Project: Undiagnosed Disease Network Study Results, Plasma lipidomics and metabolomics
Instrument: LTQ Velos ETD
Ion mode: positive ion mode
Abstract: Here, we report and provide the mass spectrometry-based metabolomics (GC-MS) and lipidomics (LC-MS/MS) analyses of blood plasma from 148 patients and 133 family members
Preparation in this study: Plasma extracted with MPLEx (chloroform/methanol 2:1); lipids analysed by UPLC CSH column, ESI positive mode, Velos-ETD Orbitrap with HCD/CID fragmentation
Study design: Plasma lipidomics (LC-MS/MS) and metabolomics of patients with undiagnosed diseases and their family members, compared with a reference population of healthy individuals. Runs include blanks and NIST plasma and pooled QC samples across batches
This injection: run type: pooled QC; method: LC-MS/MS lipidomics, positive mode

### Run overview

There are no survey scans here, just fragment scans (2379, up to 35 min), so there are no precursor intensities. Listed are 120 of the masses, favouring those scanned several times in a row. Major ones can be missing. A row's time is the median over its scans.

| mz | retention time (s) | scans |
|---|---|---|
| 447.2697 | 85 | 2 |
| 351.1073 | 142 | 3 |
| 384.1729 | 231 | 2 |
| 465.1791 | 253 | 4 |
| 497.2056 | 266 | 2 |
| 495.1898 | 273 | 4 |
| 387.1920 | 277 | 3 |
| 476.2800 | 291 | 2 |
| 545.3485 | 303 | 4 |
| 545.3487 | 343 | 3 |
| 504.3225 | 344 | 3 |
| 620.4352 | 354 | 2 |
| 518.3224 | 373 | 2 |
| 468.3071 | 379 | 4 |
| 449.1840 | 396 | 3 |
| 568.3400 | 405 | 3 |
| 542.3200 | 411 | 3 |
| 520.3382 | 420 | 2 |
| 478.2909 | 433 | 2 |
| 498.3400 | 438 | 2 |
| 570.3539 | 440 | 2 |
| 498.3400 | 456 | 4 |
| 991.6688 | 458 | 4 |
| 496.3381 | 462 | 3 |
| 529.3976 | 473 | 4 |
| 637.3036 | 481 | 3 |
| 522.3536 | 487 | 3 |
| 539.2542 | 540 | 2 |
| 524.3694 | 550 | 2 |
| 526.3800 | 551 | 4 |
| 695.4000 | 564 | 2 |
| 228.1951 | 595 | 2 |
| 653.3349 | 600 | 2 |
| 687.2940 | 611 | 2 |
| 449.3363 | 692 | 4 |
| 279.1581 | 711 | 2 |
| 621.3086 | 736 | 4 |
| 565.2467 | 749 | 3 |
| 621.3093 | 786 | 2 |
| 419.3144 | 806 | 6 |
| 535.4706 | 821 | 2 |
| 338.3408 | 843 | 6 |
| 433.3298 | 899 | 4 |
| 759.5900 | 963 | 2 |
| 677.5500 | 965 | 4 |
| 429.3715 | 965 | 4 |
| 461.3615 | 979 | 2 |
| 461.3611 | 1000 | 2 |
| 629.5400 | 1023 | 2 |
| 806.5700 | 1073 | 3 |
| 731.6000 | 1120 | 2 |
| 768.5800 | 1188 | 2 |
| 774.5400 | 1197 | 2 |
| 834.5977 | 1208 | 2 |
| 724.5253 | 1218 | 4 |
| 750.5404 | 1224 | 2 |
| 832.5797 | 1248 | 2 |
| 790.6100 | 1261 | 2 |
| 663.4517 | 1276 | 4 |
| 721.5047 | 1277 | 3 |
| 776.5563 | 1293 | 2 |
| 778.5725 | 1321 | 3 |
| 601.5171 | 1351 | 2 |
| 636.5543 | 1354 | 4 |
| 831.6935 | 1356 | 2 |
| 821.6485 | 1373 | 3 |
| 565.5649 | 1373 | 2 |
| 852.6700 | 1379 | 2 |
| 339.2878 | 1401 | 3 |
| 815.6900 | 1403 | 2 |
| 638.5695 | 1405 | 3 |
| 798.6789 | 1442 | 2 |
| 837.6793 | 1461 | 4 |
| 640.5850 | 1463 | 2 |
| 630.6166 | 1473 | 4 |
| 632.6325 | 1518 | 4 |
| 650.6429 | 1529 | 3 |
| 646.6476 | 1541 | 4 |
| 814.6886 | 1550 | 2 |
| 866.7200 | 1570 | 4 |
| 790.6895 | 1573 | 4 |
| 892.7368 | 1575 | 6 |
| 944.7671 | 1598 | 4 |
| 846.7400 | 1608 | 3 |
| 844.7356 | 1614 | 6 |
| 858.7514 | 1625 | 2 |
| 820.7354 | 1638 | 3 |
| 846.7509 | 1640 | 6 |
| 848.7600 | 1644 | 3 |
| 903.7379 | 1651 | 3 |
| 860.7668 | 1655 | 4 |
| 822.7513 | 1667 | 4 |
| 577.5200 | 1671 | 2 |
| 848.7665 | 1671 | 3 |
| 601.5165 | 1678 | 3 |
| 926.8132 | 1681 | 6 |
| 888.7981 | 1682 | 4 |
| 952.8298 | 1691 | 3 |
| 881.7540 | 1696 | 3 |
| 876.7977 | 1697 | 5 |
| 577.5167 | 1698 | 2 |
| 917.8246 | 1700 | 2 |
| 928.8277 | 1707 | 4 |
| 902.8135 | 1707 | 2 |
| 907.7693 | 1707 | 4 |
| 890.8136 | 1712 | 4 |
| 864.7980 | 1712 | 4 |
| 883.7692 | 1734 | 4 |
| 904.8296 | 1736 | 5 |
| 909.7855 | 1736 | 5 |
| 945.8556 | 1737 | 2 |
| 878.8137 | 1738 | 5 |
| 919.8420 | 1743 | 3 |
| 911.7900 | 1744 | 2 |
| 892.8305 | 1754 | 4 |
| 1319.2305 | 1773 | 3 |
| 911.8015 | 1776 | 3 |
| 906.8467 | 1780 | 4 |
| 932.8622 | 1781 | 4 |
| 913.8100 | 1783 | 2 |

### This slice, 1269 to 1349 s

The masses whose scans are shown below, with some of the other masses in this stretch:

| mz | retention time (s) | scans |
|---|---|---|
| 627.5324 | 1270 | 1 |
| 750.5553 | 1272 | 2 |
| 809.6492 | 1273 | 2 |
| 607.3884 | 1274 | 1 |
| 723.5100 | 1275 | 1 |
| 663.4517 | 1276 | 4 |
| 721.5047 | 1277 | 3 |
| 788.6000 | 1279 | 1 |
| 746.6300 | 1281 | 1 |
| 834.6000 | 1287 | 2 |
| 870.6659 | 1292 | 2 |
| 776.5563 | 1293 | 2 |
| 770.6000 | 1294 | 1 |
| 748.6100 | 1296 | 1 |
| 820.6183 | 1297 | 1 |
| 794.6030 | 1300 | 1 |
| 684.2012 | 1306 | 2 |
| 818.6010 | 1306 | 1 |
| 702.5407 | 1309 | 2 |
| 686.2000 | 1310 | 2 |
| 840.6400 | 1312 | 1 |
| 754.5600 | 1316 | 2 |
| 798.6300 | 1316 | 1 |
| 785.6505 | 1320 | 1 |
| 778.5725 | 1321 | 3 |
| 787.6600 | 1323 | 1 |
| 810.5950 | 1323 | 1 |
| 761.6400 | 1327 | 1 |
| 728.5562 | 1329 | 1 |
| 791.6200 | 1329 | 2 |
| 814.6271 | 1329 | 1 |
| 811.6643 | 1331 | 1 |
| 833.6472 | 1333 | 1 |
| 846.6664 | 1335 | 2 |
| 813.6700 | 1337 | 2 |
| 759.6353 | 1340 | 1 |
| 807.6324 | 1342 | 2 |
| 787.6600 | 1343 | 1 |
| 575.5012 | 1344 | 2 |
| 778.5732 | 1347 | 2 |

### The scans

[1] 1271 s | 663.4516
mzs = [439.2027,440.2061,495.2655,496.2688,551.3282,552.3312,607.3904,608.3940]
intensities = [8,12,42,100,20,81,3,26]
[M+H]+ of C42H63O4P, probably Tris(2,4-di-tert-butylphenyl)phosphate, CC(C)(C)c1ccc(OP(=O)(Oc2ccc(C(C)(C)C)cc2C(C)(C)C)Oc2ccc(C(C)(C)C)cc2C(C)(C)C)c(C(C)(C)C)c1.

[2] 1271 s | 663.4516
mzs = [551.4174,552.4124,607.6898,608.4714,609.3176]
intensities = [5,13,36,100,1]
Ion formula C42H64O4P+; adduct and structure open. This scan alone may not settle the call. Much of the strong signal is not assigned to this ion.

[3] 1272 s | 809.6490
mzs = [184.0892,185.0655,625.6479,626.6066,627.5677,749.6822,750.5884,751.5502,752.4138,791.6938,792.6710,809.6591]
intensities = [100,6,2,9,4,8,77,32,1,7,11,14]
Tentatively the lipid SM 42:4;O2 (C47H89N2O6P, [M+H]+). This scan alone may not settle the call.
Assigned peaks: 809.6591 precursor | 750.5884 C45H83O6P+•

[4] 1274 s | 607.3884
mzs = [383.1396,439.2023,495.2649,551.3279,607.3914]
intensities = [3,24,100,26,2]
Ion C38H56O4P+, likely [M+H]+ of C38H55O4P; structure open. Class: Organic phosphoric acids and derivatives.
Chance of each structure for C38H55O4P [M+H]+: CC(C)(C)c1ccc(OP(=O)(Oc2ccc(C(C)(C)C)cc2C(C)(C)C)Oc2ccc(C(C)(C)C)cc2C(C)(C)C)cc1 (in silico): 16% | (2-tert-butylphenyl) bis(2,4-ditert-butylphenyl) phosphate, CC(C)(C)c1ccc(OP(=O)(Oc2ccccc2C(C)(C)C)Oc2ccc(C(C)(C)C)cc2C(C)(C)C)c(C(C)(C)C)c1: 4% | none of these: 80%
Assigned peaks: 607.3914 precursor | 551.3279 C34H48O4P+ (loss of C4H8) | 495.2649 C30H40O4P+ (loss of C8H16) | 439.2023 C26H32O4P+ (loss of C12H24)

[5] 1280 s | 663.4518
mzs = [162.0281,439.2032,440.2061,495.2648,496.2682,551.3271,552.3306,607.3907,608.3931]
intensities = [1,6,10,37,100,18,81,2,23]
[M+H]+ of C42H63O4P, probably Tris(2,4-di-tert-butylphenyl)phosphate, CC(C)(C)c1ccc(OP(=O)(Oc2ccc(C(C)(C)C)cc2C(C)(C)C)Oc2ccc(C(C)(C)C)cc2C(C)(C)C)c(C(C)(C)C)c1. Much of the strong signal is not assigned to this ion.

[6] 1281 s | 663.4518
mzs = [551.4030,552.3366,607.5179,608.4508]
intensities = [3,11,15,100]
Ion formula C42H64O4P+; adduct and structure open. This scan alone may not settle the call. Much of the strong signal is not assigned to this ion.

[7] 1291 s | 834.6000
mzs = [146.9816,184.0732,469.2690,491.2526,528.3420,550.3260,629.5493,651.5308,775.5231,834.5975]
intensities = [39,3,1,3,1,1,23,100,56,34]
Ion formula probably C46H86NNaO8P+. Class: Glycerophospholipids.
Assigned peaks: 834.5975 precursor | 775.5231 C43H77NaO8P+ (loss of C3H9N) | 629.5493 C41H73O4+ | 146.9816 C2H5NaO4P+

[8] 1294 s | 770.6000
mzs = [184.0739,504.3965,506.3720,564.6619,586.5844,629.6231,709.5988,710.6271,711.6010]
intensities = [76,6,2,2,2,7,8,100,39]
[M+H]+ of PC O-36:3, C44H84NO7P (rule-based lipid annotation). Sum composition; the individual chains are not resolved.
Assigned peaks: 629.6231 C43H81O2+ (loss of CH4NO5P) | 184.0739 C5H15NO4P+

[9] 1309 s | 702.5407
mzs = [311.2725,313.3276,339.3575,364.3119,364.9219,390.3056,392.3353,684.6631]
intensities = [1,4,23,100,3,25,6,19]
Ion formula C39H77NO7P+; adduct and structure open. This scan alone may not settle the call.

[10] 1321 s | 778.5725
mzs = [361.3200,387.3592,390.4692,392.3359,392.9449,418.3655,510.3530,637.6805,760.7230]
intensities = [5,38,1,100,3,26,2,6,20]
Ion formula C45H81NO7P+; adduct and structure open. This scan alone may not settle the call.

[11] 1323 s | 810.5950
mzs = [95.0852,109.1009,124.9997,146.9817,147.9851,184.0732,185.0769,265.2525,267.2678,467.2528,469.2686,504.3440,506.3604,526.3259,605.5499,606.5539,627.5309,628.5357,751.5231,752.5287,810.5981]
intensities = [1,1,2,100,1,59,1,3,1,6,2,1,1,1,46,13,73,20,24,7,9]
Ion formula C44H86NNaO8P+; adduct and structure open. This scan alone may not settle the call.
Assigned peaks: 810.5981 precursor | 751.5231 C41H77NaO8P+ (loss of C3H9N) | 627.5309 C39H72NaO4+ (loss of C5H14NO4P) | 605.5499 C39H73O4+ | 467.2528 C23H41NaO6P+ | 146.9817 C2H5NaO4P+

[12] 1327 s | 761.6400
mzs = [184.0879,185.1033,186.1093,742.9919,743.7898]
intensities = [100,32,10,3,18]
Ion formula probably C43H88N2O6P+. The selected precursor is its M+2 isotope peak.

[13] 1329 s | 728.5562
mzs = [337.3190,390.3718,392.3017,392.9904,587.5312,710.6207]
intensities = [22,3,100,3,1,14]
Ion formula probably C41H79NO7P+. This scan alone may not settle the call.

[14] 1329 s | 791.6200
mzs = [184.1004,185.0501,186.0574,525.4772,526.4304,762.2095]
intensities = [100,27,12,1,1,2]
Ion formula probably C47H84NO8+. The selected precursor is its M+1 isotope peak.

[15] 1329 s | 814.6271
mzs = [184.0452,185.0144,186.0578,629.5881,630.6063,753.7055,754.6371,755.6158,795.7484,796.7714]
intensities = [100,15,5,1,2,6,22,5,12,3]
Ion formula probably C46H89NO8P+. This scan alone may not settle the call.

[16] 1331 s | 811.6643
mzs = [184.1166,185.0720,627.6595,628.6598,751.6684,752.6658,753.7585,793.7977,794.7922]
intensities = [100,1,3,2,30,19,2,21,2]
Ion formula probably C47H92N2O6P+. This scan alone may not settle the call. Much of the strong signal is not assigned to this ion.

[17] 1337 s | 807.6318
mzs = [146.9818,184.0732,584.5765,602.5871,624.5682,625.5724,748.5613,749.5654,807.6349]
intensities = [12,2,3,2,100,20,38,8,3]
Tentatively the lipid SM 40:2;O2 (C45H89N2O6P, [M+Na]+).
Assigned peaks: 807.6349 precursor | 748.5613 C42H80NNaO6P+ (loss of C3H9N) | 146.9818 C2H5NaO4P+

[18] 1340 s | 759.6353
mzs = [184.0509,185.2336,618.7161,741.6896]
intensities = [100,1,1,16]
Likely the lipid PE-Cer 41:1;O2 (C43H87N2O6P, [M+H]+).

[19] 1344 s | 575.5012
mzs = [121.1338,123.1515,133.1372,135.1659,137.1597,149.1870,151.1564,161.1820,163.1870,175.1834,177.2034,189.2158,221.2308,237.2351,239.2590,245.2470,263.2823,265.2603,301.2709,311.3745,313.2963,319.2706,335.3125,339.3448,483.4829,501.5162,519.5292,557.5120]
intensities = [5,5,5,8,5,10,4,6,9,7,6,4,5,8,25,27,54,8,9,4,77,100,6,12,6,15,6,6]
Ion formula C37H67O4+; adduct and structure open. This scan alone may not settle the call.

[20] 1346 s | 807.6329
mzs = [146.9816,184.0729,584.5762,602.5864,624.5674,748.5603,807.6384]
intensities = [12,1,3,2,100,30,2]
Tentatively the lipid SM 40:2;O2 (C45H89N2O6P, [M+Na]+).
Assigned peaks: 807.6384 precursor | 748.5603 C42H80NNaO6P+ (loss of C3H9N) | 624.5674 C40H75NNaO2+ (loss of C5H14NO4P) | 146.9816 C2H5NaO4P+

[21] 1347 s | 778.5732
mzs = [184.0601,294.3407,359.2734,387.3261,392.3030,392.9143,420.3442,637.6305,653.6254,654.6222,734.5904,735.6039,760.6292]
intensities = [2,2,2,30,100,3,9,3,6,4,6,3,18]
Ion formula C45H81NO7P+; adduct and structure open. This scan alone may not settle the call.
Assigned peaks: 387.3261 C26H43O2+

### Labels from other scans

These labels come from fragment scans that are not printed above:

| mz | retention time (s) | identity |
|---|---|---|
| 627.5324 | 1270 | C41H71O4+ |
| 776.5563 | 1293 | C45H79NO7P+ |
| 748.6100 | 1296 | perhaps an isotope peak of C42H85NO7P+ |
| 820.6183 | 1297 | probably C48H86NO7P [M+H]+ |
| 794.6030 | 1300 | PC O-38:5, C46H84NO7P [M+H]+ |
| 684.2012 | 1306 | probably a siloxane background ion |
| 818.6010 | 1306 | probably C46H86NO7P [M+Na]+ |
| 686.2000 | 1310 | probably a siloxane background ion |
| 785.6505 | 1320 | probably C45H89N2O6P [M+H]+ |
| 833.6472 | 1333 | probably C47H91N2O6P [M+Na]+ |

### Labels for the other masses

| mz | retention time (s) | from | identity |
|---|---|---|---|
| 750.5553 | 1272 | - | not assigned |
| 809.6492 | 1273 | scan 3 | tentatively SM 42:4;O2, C47H89N2O6P [M+H]+ |
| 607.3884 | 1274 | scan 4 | probably C38H55O4P [M+H]+ |
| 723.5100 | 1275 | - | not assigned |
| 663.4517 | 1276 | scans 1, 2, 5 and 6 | likely Tris(2,4-di-tert-butylphenyl)phosphate, C42H63O4P [M+H]+, usually a lab contaminant |
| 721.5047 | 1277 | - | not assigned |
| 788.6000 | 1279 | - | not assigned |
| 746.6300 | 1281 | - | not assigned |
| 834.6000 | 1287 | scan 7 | tentatively C46H86NNaO8P+ |
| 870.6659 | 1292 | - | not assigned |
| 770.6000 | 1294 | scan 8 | PC O-36:3, C44H84NO7P [M+H]+ |
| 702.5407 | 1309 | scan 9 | probably C39H77NO7P+ |
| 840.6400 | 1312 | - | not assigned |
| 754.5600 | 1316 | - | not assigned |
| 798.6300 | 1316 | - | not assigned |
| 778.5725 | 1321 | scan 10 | probably C45H81NO7P+ |
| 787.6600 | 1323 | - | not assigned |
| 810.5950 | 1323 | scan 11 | probably C44H86NNaO8P+ |
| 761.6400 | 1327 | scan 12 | perhaps an isotope peak of C43H88N2O6P+ |
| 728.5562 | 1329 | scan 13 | tentatively C41H79NO7P+ |
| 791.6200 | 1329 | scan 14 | perhaps an isotope peak of C47H84NO8+ |
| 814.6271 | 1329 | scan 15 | tentatively C46H89NO8P+ |
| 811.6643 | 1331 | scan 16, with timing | probably [M+H]+ of the molecule that gives 833.6472 (C47H91N2O6P) |
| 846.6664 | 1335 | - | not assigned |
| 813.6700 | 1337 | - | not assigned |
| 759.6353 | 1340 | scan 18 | likely PE-Cer 41:1;O2, C43H87N2O6P [M+H]+ |
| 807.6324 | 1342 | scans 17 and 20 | tentatively SM 40:2;O2, C45H89N2O6P [M+Na]+ |
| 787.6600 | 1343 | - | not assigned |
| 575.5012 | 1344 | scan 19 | probably C37H67O4+ |
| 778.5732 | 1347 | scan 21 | probably C45H81NO7P+ |

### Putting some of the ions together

- At 1333 s, 2 masses probably come from one molecule, C47H91N2O6P: 833.6472 [M+Na]+ and 811.6643 [M+H]+.